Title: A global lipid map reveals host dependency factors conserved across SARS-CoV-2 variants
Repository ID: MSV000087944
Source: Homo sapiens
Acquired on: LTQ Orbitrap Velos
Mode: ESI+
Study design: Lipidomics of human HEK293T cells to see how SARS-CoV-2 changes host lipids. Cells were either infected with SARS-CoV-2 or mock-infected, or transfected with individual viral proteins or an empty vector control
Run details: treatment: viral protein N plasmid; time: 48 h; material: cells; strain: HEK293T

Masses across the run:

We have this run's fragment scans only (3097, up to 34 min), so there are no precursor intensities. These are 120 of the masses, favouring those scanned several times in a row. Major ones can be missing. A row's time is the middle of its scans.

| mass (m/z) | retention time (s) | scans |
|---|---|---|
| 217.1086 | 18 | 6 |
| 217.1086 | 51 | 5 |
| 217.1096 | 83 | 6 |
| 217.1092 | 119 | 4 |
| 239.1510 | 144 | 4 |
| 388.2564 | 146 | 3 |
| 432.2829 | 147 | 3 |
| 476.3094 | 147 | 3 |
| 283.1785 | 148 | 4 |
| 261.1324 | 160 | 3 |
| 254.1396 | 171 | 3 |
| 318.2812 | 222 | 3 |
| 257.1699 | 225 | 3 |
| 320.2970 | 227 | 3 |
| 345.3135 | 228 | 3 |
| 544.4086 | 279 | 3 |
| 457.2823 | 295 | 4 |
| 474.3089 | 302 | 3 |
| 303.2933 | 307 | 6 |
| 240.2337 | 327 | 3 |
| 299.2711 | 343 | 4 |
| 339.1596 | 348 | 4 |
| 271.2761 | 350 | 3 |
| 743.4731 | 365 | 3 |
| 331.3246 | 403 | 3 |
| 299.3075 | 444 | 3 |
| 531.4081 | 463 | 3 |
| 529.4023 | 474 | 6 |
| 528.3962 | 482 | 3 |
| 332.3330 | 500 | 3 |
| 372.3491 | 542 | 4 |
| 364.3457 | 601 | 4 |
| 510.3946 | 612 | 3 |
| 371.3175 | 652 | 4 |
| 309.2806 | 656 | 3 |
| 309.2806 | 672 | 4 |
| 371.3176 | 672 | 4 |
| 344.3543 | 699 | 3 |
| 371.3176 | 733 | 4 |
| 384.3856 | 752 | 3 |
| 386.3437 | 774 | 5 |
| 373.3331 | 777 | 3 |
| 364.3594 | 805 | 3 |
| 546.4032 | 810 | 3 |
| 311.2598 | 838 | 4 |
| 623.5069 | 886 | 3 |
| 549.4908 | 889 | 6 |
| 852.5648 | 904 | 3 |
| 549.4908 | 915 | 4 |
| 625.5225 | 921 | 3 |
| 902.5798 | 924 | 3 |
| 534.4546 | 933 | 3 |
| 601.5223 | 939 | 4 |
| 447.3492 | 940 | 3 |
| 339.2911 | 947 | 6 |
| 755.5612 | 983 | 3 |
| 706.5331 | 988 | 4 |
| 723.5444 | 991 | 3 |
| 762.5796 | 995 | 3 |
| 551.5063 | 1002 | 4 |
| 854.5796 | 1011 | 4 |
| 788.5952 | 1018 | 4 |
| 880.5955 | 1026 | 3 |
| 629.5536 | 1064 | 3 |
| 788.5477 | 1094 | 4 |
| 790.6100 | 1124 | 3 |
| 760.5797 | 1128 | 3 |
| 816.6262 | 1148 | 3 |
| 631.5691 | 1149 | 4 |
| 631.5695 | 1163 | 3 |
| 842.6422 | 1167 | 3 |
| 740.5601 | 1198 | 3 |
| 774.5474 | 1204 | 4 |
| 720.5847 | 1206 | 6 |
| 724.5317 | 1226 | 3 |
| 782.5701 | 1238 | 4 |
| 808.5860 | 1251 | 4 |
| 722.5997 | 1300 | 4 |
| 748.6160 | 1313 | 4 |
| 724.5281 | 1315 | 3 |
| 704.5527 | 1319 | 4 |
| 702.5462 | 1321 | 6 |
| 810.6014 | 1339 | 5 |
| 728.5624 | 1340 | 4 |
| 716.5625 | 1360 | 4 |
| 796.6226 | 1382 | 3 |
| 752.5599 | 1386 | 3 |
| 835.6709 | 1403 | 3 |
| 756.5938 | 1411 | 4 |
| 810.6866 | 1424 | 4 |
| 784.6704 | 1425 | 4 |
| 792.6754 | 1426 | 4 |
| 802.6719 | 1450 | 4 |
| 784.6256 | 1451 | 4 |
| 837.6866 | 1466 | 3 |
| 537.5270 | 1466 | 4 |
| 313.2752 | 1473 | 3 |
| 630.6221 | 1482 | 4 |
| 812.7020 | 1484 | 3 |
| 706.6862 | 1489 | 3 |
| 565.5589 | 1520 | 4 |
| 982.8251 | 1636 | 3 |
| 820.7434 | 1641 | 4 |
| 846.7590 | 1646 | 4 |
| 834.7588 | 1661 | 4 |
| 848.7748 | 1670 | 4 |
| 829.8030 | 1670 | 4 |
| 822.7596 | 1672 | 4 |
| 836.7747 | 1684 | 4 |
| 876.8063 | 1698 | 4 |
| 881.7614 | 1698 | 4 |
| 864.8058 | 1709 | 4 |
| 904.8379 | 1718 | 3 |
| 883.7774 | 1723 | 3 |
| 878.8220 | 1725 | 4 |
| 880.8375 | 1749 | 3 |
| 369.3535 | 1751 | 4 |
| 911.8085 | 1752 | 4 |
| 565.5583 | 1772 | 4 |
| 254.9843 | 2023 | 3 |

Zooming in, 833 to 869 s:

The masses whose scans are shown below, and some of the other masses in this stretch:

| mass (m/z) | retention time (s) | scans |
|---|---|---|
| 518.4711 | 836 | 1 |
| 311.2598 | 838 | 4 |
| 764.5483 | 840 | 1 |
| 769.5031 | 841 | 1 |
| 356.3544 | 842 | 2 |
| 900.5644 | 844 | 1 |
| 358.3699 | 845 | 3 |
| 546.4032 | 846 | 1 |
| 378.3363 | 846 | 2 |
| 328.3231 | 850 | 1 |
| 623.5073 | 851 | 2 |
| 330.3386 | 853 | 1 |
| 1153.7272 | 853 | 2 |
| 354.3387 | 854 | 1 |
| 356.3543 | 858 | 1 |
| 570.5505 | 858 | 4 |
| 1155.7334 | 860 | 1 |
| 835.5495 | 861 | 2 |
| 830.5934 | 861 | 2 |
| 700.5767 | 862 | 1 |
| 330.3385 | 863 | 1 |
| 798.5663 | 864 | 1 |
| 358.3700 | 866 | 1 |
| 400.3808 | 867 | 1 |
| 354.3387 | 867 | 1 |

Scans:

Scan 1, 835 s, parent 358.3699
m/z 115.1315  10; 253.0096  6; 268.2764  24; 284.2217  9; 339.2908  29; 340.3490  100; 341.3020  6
Tentative composition C22H48NO2+.

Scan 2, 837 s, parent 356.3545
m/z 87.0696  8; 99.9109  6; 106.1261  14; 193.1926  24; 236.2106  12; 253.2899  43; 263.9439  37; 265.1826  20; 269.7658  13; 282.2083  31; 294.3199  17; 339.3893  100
Tentative composition C22H46NO2+.

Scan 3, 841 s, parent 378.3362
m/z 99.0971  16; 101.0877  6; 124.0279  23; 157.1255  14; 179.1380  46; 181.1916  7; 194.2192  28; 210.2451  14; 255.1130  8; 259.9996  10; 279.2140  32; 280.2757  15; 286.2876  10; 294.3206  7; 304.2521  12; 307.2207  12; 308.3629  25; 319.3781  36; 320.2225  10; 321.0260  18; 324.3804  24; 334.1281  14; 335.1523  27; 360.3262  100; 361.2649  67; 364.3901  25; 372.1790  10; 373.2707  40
Ion formula C22H45NNaO2+; adduct and structure open. Another ion of the same compound would help confirm this. Some main peaks are unassigned, so the spectrum may be mixed.

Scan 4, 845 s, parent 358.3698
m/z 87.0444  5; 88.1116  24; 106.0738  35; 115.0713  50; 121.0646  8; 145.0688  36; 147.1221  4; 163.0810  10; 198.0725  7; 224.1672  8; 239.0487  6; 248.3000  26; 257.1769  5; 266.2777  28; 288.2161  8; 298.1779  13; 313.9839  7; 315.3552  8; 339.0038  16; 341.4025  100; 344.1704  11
Tentative composition C22H48NO2+.

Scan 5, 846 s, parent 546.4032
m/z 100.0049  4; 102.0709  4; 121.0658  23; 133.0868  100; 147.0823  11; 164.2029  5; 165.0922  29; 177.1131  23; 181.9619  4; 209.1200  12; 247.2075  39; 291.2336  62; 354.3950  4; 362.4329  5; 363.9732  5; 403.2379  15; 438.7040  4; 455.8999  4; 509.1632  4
[M+NH4]+ of C29H52O8; a weak lead is CCCCCCCCCc1ccc(OCCOCCOCCOCCOCCOCCOCCO)cc1 or something close to it.
Structure candidates for C29H52O8 [M+NH4]+, most likely first:
0.21 CCCCCCCCCc1ccc(OCCOCCOCCOCCOCCOCCOCCO)cc1
0.17 CCCCCCC(C)(C)c1ccc(OCCOCCOCCOCCOCCOCCOCCO)cc1
0.62 something else
Peaks:
121.0658 C8H9O+
147.0823 C10H11O+
165.0922 C10H13O2+
247.2075 C17H27O+
291.2336 C19H31O2+

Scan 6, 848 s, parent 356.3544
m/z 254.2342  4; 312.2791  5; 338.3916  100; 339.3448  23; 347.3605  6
Tentative composition C22H46NO2+. Some main peaks are unassigned, so the spectrum may be mixed.

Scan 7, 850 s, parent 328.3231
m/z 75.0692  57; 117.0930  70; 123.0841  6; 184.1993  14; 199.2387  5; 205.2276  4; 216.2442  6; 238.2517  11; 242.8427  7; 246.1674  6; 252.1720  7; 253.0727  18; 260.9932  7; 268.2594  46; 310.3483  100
Tentative composition C20H42NO2+. Some main peaks are unassigned, so the spectrum may be mixed.

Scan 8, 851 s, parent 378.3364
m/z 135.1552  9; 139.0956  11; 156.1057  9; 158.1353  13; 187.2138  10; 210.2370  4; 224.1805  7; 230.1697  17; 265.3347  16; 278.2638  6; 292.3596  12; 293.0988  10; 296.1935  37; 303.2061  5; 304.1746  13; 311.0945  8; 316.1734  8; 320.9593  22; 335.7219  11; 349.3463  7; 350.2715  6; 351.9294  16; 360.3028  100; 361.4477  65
Ion formula C22H45NNaO2+; adduct and structure open. Another ion of the same compound would help confirm this. Some main peaks are unassigned, so the spectrum may be mixed.

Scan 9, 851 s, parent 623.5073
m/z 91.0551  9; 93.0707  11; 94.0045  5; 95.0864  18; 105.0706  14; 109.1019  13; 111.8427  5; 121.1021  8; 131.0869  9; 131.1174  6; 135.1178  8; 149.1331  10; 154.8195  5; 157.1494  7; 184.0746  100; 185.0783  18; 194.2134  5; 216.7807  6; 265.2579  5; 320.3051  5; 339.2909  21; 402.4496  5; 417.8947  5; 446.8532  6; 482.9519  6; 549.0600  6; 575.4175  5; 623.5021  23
Formula candidates: C41H67O4+ 0.51. The first would be C41H66O4 as [M+H]+. Under C41H67O4+: fragment formulas: 339.2909 C21H39O3+, 149.1331 C11H17+, 135.1178 C10H15+, 131.0869 C10H11+, 121.1021 C9H13+, 109.1019 C8H13+, 105.0706 C8H9+, 95.0864 C7H11+, 93.0707 C7H9+, 91.0551 C7H7+.

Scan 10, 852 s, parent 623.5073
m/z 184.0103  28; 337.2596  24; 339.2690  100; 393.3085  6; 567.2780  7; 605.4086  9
Ion formula C41H67O4+; adduct and structure open. This scan alone may not settle the call.

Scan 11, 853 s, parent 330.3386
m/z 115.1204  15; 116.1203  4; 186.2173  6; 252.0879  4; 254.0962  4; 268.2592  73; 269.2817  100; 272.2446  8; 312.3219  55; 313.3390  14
Tentative composition C20H44NO2+. This scan alone may not settle the call. Some main peaks are unassigned, so the spectrum may be mixed.

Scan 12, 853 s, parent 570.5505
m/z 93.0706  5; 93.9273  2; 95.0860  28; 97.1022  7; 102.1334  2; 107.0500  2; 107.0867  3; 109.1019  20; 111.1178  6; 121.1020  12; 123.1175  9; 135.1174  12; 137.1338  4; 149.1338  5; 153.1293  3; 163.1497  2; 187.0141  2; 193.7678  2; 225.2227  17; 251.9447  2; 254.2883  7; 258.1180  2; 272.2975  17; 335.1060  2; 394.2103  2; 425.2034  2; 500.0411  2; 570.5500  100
Fragments with one fitting formula: 149.1338 C11H17+, 137.1338 C10H17+, 135.1174 C10H15+, 123.1175 C9H15+, 121.1020 C9H13+, 111.1178 C8H15+, 109.1019 C8H13+, 107.0867 C8H11+, 107.0500 C7H7O+, 97.1022 C7H13+, 95.0860 C7H11+, 93.0706 C7H9+.

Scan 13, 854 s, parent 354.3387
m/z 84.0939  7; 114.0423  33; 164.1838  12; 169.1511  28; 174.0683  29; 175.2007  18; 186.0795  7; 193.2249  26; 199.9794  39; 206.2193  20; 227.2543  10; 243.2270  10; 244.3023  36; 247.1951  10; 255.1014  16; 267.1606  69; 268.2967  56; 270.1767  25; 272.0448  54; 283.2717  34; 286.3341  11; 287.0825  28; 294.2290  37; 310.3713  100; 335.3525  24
Tentative composition C22H44NO2+. This scan alone may not settle the call. Some main peaks are unassigned, so the spectrum may be mixed.

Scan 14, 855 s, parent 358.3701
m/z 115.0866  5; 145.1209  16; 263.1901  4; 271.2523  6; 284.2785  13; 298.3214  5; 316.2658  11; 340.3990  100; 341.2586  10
Tentative composition C22H48NO2+.

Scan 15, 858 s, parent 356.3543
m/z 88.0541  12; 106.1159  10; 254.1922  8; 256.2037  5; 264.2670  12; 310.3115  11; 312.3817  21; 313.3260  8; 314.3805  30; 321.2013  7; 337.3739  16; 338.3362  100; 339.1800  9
Ion formula C22H46NO2+; adduct and structure open. Some main peaks are unassigned, so the spectrum may be mixed.

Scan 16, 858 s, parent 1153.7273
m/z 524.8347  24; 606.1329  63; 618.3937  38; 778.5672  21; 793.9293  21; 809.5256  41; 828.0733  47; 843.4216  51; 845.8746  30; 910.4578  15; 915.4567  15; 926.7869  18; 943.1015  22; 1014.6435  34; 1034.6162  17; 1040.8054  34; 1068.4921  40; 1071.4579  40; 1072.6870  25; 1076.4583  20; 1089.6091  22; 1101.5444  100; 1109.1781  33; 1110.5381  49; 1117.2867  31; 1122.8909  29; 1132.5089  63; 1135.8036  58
Tentative composition C57H105N2O21+. Another ion of the same compound would help confirm this. Some main peaks are unassigned, so the spectrum may be mixed.

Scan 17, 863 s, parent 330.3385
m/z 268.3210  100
Tentative composition C20H44NO2+.

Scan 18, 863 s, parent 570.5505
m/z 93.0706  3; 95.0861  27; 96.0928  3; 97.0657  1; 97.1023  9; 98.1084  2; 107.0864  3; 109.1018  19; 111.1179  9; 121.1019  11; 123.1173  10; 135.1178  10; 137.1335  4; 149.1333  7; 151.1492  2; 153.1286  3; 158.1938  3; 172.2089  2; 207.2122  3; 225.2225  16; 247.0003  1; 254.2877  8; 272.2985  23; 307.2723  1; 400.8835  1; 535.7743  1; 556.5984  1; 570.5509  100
Fragments with one fitting formula: 153.1286 C10H17O+, 151.1492 C11H19+, 149.1333 C11H17+, 137.1335 C10H17+, 135.1178 C10H15+, 123.1173 C9H15+, 121.1019 C9H13+, 111.1179 C8H15+, 109.1018 C8H13+, 107.0864 C8H11+, 97.1023 C7H13+, 97.0657 C6H9O+, 95.0861 C7H11+, 93.0706 C7H9+.

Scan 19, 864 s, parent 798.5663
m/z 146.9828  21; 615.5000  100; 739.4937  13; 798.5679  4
Ion C42H82NNaO9P+, likely [M+Na]+ of C42H82NO9P; structure open.
Peaks:
146.9828 C2H5NaO4P+
739.4937 C39H73NaO9P+ (loss of C3H9N)
798.5679 precursor

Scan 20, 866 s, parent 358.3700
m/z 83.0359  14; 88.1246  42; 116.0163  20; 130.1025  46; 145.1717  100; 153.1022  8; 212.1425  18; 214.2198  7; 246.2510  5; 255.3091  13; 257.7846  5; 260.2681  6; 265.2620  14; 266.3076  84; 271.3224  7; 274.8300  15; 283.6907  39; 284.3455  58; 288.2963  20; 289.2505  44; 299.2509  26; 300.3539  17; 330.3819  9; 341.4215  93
Tentative composition C22H48NO2+.

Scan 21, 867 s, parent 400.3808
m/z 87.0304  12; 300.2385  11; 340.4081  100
Ion formula C24H50NO3+; adduct and structure open. This scan alone may not settle the call. Some main peaks are unassigned, so the spectrum may be mixed.

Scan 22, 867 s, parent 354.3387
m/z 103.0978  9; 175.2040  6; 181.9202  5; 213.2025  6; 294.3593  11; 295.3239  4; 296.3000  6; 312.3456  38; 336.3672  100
Tentative composition C22H44NO2+. Some main peaks are unassigned, so the spectrum may be mixed.

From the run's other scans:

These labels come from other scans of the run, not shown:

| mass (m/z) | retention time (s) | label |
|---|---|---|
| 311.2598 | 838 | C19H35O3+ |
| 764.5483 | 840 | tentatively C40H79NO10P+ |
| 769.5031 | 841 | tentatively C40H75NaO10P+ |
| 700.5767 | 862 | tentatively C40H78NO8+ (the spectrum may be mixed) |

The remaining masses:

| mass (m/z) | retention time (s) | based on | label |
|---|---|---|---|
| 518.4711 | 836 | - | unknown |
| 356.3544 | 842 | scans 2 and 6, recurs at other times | tentatively C22H46NO2+ (perhaps background, or a peak's tail) |
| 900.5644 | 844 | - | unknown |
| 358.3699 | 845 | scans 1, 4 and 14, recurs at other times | tentatively C22H48NO2+ (perhaps background, or a peak's tail) |
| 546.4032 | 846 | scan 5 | tentatively CCCCCCCCCc1ccc(OCCOCCOCCOCCOCCOCCOCCO)cc1 or an isomer, C29H52O8 [M+NH4]+, usually a lab contaminant |
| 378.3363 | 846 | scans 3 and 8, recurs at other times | probably C22H45NNaO2+ (the spectrum may be mixed) (perhaps background, or a peak's tail) |
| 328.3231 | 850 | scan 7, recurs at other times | tentatively C20H42NO2+ (the spectrum may be mixed) (perhaps background, or a peak's tail) |
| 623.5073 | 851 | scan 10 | probably C41H67O4+ |
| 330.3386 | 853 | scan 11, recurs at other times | tentatively C20H44NO2+ (the spectrum may be mixed) (perhaps background, or a peak's tail) |
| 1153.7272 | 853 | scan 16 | tentatively C57H105N2O21+ (the spectrum may be mixed) |
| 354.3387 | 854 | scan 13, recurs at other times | tentatively C22H44NO2+ (the spectrum may be mixed) (perhaps background, or a peak's tail) |
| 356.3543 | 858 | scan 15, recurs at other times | probably C22H46NO2+ (the spectrum may be mixed) (perhaps background, or a peak's tail) |
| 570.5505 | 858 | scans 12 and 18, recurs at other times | unknown (perhaps background, or a peak's tail) |
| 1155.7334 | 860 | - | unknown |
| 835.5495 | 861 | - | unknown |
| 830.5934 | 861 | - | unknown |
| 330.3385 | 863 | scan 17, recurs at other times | tentatively C20H44NO2+ (perhaps background, or a peak's tail) |
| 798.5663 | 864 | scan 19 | probably C42H82NO9P [M+Na]+ |
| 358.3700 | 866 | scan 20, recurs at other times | tentatively C22H48NO2+ (perhaps background, or a peak's tail) |
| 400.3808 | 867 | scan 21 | probably C24H50NO3+ (the spectrum may be mixed) |
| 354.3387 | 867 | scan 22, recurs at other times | tentatively C22H44NO2+ (the spectrum may be mixed) (perhaps background, or a peak's tail) |